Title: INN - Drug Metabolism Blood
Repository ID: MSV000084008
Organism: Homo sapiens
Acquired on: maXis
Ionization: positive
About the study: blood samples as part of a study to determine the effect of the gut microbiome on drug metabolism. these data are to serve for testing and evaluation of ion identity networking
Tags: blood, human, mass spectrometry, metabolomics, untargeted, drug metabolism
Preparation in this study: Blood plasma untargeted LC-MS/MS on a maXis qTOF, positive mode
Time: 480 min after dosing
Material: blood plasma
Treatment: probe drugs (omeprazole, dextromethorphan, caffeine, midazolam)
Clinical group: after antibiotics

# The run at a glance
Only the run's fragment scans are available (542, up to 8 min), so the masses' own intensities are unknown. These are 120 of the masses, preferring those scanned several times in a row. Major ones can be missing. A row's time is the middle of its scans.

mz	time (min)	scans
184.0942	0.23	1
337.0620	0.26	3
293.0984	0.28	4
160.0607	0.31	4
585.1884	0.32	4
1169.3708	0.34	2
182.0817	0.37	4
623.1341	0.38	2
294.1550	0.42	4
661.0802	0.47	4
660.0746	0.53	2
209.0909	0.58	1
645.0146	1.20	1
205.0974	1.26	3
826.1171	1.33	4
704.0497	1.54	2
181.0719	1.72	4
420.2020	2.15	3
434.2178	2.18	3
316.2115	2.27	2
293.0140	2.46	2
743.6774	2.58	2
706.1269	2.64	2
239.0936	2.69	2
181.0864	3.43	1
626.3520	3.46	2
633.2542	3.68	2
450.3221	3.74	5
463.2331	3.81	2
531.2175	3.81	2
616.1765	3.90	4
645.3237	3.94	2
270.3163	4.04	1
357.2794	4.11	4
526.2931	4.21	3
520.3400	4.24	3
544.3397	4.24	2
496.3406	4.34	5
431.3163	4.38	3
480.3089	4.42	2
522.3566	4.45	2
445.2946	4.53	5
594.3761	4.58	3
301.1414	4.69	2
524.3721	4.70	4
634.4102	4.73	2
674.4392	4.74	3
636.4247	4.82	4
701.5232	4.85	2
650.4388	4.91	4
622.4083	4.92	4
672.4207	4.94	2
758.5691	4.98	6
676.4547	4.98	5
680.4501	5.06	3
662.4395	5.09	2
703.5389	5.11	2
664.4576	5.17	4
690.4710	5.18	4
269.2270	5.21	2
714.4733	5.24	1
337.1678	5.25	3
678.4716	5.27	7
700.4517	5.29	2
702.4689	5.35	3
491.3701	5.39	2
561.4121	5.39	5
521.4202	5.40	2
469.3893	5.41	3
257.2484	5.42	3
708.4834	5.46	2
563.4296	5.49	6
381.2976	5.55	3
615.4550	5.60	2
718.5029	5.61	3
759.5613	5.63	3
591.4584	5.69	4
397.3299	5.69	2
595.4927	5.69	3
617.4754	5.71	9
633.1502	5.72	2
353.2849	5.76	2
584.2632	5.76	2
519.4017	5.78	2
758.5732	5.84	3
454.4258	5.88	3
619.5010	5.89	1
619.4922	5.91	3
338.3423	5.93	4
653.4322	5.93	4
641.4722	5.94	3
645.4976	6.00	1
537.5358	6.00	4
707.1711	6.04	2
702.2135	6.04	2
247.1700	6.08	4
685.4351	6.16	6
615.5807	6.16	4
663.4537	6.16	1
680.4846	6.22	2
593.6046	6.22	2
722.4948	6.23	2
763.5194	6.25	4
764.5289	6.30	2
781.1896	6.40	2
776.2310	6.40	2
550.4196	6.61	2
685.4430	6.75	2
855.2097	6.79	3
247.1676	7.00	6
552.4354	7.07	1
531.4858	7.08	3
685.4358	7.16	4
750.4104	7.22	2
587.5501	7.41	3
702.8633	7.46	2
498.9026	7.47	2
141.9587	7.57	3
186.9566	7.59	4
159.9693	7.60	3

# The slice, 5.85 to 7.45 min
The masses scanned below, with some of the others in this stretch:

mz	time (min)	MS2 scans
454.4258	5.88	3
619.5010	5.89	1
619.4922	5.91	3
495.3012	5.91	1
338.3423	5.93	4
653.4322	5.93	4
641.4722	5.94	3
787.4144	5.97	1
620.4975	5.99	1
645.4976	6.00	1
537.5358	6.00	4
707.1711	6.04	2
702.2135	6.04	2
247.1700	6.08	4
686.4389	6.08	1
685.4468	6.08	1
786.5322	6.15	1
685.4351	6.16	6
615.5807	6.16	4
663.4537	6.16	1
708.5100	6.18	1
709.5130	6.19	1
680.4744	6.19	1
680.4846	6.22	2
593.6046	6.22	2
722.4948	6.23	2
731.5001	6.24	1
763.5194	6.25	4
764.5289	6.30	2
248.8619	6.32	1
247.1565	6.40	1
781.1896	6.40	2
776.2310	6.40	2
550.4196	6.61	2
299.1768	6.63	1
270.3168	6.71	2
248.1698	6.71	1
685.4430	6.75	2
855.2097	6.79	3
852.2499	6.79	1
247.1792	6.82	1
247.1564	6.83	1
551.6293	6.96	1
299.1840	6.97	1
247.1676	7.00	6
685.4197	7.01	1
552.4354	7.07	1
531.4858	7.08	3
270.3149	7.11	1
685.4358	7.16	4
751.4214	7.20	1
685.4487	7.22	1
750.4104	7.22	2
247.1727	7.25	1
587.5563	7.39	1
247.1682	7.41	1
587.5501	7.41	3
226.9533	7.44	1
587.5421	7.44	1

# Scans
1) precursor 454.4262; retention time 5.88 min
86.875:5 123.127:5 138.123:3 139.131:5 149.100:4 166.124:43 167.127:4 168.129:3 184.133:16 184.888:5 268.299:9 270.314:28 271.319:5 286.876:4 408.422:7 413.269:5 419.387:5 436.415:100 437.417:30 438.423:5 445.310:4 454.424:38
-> Tentatively 10-(octadecylamino)-10-oxodecanoic acid, CCCCCCCCCCCCCCCCCCNC(=O)CCCCCCCCC(=O)O or a related isomer (C28H55NO3, [M+H]+). Confidence 0.63. Class: Fatty Acyls.
Assigned peaks: m/z 166.124 C10H16NO+ | m/z 184.133 C10H18NO2+ | m/z 268.299 C18H38N+ (loss of C10H18O3) | m/z 270.314 C18H40N+ (loss of C10H16O3) | m/z 408.422 C27H54NO+ (loss of CH2O2) | m/z 419.387 C28H51O2+ (loss of H2O + NH3) | m/z 436.415 C28H54NO2+ (loss of H2O) | m/z 454.424 precursor

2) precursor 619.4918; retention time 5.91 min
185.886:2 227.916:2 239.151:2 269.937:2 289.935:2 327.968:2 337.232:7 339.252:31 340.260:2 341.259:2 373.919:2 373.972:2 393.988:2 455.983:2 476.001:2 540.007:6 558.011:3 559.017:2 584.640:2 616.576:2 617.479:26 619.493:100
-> Tentative composition C36H68NaO6+. This ion alone may not settle the call. Confidence 0.76.
Assigned peaks: m/z 239.151 C10H23O6+ | m/z 337.232 C18H34NaO4+ | m/z 619.493 precursor

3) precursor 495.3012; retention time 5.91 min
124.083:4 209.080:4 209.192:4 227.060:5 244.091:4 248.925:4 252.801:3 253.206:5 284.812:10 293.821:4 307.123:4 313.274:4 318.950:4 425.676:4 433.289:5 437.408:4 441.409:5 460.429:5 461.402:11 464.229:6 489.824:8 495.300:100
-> Composition C29H45NaO3P+; not identified further. This ion alone may not settle the call.

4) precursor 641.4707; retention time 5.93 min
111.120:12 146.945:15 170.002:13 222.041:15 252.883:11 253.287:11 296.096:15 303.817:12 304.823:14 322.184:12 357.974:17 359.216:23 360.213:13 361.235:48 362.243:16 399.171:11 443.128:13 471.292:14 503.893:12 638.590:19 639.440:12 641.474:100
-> Tentative composition C40H65O6+. This scan alone may not settle the call. Some main peaks are unassigned, so the spectrum may be mixed.

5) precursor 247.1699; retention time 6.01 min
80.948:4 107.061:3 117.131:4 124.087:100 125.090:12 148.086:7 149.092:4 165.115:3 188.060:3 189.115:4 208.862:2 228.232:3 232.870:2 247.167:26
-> Tentative composition C12H19N6+. Confidence 0.74.
Assigned peaks: m/z 124.087 C6H10N3+ (loss of C6H9N3) | m/z 148.086 C8H10N3+ (loss of C4H9N3) | m/z 189.115 C10H13N4+ (loss of C2H6N2) | m/z 247.167 precursor

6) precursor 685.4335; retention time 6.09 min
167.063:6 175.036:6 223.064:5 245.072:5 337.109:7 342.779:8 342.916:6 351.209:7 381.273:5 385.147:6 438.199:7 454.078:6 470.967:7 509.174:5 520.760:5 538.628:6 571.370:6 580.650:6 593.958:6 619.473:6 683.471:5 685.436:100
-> Tentative composition C42H63NaO4P+. This ion alone may not settle the call.

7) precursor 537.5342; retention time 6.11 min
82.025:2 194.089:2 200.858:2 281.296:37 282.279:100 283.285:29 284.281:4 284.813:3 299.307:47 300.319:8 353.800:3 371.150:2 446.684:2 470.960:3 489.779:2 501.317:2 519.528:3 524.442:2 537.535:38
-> Tentatively N-[2-(hexadecanoylamino)ethyl]hexadecanamide, CCCCCCCCCCCCCCCC(=O)NCCNC(=O)CCCCCCCCCCCCCCC or a related isomer (C34H68N2O2, [M+H]+). Confidence 0.65. Class: Fatty Acyls.
Assigned peaks: m/z 281.296 C18H37N2+ | m/z 282.279 C18H36NO+ | m/z 299.307 C18H39N2O+ | m/z 537.535 precursor

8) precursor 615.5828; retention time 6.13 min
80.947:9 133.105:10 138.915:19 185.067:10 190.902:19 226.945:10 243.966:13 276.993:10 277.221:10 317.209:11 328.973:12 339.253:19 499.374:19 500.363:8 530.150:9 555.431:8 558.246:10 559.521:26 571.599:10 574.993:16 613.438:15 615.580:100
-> Tentative composition C38H76N2NaO2+. This ion alone may not settle the call.

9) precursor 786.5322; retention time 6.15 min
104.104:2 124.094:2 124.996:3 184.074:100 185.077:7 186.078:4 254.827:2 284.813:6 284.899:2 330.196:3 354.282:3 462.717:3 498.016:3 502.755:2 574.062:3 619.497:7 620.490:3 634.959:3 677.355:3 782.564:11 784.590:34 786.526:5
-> Tentative composition C42H77NO10P+. Confidence 0.76. Class: Glycerophospholipids. This scan alone may not settle the call.
Assigned peaks: m/z 619.497 C38H67O6+ (loss of C4H10NO4P) | m/z 786.526 precursor

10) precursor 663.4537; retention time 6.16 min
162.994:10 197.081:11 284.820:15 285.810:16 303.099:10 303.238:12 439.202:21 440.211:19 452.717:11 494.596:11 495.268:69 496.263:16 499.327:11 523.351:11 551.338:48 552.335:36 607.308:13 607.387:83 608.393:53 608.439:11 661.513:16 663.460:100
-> Tentatively Tris(2,4-di-tert-butylphenyl)phosphate, CC(C)(C)c1ccc(OP(=O)(Oc2ccc(C(C)(C)C)cc2C(C)(C)C)Oc2ccc(C(C)(C)C)cc2C(C)(C)C)c(C(C)(C)C)c1 or a related isomer (C42H63O4P, [M+H]+). Confidence 0.58. Class: Organic phosphoric acids and derivatives.
Assigned peaks: m/z 439.202 C26H32O4P+ | m/z 495.268 C30H40O4P+ (loss of C12H24) | m/z 607.387 C38H56O4P+ (loss of C4H8) | m/z 663.460 precursor
Structure candidates for C42H63O4P [M+H]+, most likely first: Tris(2,4-di-tert-butylphenyl)phosphate, CC(C)(C)c1ccc(OP(=O)(Oc2ccc(C(C)(C)C)cc2C(C)(C)C)Oc2ccc(C(C)(C)C)cc2C(C)(C)C)c(C(C)(C)C)c1 (0.43) | tris(2,6-ditert-butylphenyl) phosphate, CC(C)(C)c1cccc(C(C)(C)C)c1OP(=O)(Oc1c(C(C)(C)C)cccc1C(C)(C)C)Oc1c(C(C)(C)C)cccc1C(C)(C)C (0.05) | none of these (0.52)

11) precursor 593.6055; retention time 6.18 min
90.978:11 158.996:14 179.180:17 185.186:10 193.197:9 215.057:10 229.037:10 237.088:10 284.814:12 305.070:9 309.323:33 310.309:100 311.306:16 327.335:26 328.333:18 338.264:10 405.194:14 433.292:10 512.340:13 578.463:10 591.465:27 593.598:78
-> Tentative composition C38H77N2O2+. This scan alone may not settle the call. Confidence 0.62.
Assigned peaks: m/z 179.180 C13H23+ | m/z 193.197 C14H25+ | m/z 309.323 C20H41N2+ | m/z 310.309 C20H40NO+ | m/z 311.306 C19H39N2O+ | m/z 327.335 C20H43N2O+ | m/z 593.598 precursor
Structure candidates for C38H76N2O2 [M+H]+, most likely first: CCCCCCCCCCCCCCCCCC(=O)NCCNC(=O)CCCCCCCCCCCCCCCCC (0.35) | none of these (0.65)

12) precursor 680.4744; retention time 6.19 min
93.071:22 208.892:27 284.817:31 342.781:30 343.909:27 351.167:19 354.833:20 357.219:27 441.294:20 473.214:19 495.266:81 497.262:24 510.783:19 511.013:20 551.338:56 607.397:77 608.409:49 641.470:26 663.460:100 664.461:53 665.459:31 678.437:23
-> Tentative composition C42H67NO4P+. This scan alone may not settle the call.

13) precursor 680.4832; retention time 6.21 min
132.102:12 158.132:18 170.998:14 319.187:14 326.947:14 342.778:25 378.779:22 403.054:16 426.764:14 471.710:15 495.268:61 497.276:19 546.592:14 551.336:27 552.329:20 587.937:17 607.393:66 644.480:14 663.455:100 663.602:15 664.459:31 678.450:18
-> Elutes with scan 10, and together they fit one molecule, C42H63O4P, as [M+H]+ there and [M+NH4]+ here. So this ion is probably C42H67NO4P+.

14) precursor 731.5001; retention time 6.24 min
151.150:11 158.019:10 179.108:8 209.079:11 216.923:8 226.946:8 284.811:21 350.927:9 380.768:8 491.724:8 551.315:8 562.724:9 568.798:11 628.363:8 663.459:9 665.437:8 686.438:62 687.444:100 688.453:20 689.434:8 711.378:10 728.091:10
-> Tentative composition C41H73NaO7P+. This ion alone may not settle the call. Some main peaks are unassigned, so the spectrum may be mixed.

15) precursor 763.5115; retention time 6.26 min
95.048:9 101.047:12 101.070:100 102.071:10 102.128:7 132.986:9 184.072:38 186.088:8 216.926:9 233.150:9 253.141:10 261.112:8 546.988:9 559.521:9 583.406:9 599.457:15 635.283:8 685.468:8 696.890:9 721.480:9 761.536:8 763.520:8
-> By mass alone: 102.128 C6H16N+, 101.070 C4H9N2O+.

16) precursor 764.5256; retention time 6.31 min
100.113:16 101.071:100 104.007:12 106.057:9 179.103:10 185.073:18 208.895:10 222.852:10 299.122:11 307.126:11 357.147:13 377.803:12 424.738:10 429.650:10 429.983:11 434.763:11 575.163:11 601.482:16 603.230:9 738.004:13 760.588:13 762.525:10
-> Tentative composition C43H75NO8P+. This scan alone may not settle the call.

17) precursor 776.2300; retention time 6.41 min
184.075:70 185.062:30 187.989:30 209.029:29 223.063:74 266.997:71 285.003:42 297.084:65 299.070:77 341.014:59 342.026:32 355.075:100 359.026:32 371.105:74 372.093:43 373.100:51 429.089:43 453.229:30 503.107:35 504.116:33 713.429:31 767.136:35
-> Likely siloxane background ion. This scan alone may not settle the call. Confidence 0.83.

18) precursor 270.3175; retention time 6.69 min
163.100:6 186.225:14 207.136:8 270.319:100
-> Composition C18H40N+; not identified further. This scan alone may not settle the call.

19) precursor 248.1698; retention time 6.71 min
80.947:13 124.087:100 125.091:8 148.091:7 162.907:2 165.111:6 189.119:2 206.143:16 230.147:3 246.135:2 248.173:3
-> Tentative composition C12H19N6+. What was isolated is the M+1 isotope of that ion. Confidence 0.90.

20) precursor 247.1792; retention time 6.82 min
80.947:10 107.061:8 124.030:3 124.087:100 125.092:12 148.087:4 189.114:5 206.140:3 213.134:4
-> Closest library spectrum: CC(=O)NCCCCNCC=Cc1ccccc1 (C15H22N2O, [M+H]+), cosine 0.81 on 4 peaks; too weak to name it. Ranked ion formulas (unconfirmed): C15H23N2O+ 0.34.

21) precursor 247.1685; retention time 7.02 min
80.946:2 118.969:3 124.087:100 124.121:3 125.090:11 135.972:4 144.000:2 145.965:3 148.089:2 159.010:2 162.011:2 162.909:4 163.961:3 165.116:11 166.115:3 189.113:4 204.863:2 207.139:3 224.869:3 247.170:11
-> Tentative composition C12H19N6+. This scan alone may not settle the call. Confidence 0.90.
Assigned peaks: m/z 124.087 C6H10N3+ (loss of C6H9N3)

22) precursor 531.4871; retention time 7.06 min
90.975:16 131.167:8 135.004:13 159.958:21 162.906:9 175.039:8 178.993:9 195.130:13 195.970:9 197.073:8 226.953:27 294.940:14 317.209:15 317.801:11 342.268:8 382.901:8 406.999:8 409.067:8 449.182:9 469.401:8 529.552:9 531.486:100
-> Composition C32H64N2NaO2+; not identified further. This ion alone may not settle the call. Some main peaks are unassigned, so the spectrum may be mixed.

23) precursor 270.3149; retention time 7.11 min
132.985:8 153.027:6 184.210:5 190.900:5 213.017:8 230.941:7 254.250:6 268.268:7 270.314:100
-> Tentative composition C18H40N+. This scan alone may not settle the call.

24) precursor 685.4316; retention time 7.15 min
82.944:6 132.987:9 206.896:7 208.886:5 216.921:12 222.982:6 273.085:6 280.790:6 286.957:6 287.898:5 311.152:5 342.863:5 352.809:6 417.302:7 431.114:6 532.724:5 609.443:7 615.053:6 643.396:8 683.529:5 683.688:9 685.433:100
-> Likely siloxane background ion. This scan alone may not settle the call. Confidence 0.78.

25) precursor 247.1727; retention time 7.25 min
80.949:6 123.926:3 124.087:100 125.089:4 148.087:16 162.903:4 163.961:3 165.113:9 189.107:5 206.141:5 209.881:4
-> Tentative composition C16H23O2+. Confidence 0.54.

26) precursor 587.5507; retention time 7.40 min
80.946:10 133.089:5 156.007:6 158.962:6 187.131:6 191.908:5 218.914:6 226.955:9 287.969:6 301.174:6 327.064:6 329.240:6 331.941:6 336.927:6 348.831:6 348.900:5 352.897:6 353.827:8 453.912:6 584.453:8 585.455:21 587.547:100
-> Composition C36H72N2NaO2+; not identified further. This ion alone may not settle the call.

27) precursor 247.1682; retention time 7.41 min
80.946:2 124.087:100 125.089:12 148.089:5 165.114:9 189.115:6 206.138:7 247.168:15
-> Tentative composition C16H23O2+. Confidence 0.54.

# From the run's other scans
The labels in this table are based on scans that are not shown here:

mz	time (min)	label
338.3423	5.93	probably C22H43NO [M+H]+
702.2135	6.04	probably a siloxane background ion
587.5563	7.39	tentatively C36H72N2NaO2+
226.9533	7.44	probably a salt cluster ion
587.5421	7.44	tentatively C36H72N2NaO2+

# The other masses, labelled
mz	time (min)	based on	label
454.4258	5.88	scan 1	tentatively 10-(octadecylamino)-10-oxodecanoic acid or an isomer, C28H55NO3 [M+H]+, usually a lab contaminant
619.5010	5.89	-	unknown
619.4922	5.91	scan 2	tentatively C36H68NaO6+
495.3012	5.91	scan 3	probably C29H45NaO3P+
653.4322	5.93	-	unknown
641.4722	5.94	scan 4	tentatively C40H65O6+ (the spectrum may be mixed)
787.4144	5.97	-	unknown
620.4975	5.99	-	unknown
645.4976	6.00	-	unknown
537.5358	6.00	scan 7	tentatively N-[2-(hexadecanoylamino)ethyl]hexadecanamide or an isomer, C34H68N2O2 [M+H]+, usually a lab contaminant
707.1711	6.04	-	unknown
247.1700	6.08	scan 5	tentatively C12H19N6+
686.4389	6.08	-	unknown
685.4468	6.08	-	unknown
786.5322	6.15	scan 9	tentatively C42H77NO10P+
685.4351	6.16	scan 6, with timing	probably [M+Na]+ of the molecule that gives 663.4537 (tentatively Tris(2,4-di-tert-butylphenyl)phosphate or an isomer), usually a lab contaminant
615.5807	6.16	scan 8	tentatively C38H76N2NaO2+
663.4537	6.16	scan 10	tentatively Tris(2,4-di-tert-butylphenyl)phosphate or an isomer, C42H63O4P [M+H]+, usually a lab contaminant
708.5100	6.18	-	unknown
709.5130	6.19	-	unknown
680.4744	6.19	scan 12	tentatively C42H67NO4P+
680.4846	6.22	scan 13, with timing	probably [M+NH4]+ of the molecule that gives 663.4537 (tentatively Tris(2,4-di-tert-butylphenyl)phosphate or an isomer), usually a lab contaminant
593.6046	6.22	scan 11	tentatively C38H77N2O2+
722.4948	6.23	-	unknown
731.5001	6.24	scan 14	tentatively C41H73NaO7P+ (the spectrum may be mixed)
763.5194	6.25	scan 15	unknown
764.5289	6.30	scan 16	tentatively C43H75NO8P+
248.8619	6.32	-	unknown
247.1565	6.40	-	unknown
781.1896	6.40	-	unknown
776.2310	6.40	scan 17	probably a siloxane background ion
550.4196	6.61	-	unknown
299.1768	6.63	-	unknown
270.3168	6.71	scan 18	probably C18H40N+
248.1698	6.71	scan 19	perhaps an isotope peak of C12H19N6+
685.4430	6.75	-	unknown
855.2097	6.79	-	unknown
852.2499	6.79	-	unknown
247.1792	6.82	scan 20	unknown
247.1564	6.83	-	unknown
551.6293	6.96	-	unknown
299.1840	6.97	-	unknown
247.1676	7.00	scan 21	tentatively C12H19N6+
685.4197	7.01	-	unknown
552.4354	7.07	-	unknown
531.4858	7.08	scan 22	probably C32H64N2NaO2+ (the spectrum may be mixed)
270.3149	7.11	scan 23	tentatively C18H40N+
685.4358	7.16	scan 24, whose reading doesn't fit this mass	unknown
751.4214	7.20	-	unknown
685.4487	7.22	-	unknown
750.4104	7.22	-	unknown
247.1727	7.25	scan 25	tentatively C16H23O2+
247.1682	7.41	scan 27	tentatively C16H23O2+
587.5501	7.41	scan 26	probably C36H72N2NaO2+

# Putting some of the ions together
- At 6.16 min, 3 masses probably come from one molecule, tentatively Tris(2,4-di-tert-butylphenyl)phosphate or an isomer (C42H63O4P), usually a lab contaminant: 663.4537 [M+H]+, 685.4351 [M+Na]+ and 680.4846 [M+NH4]+.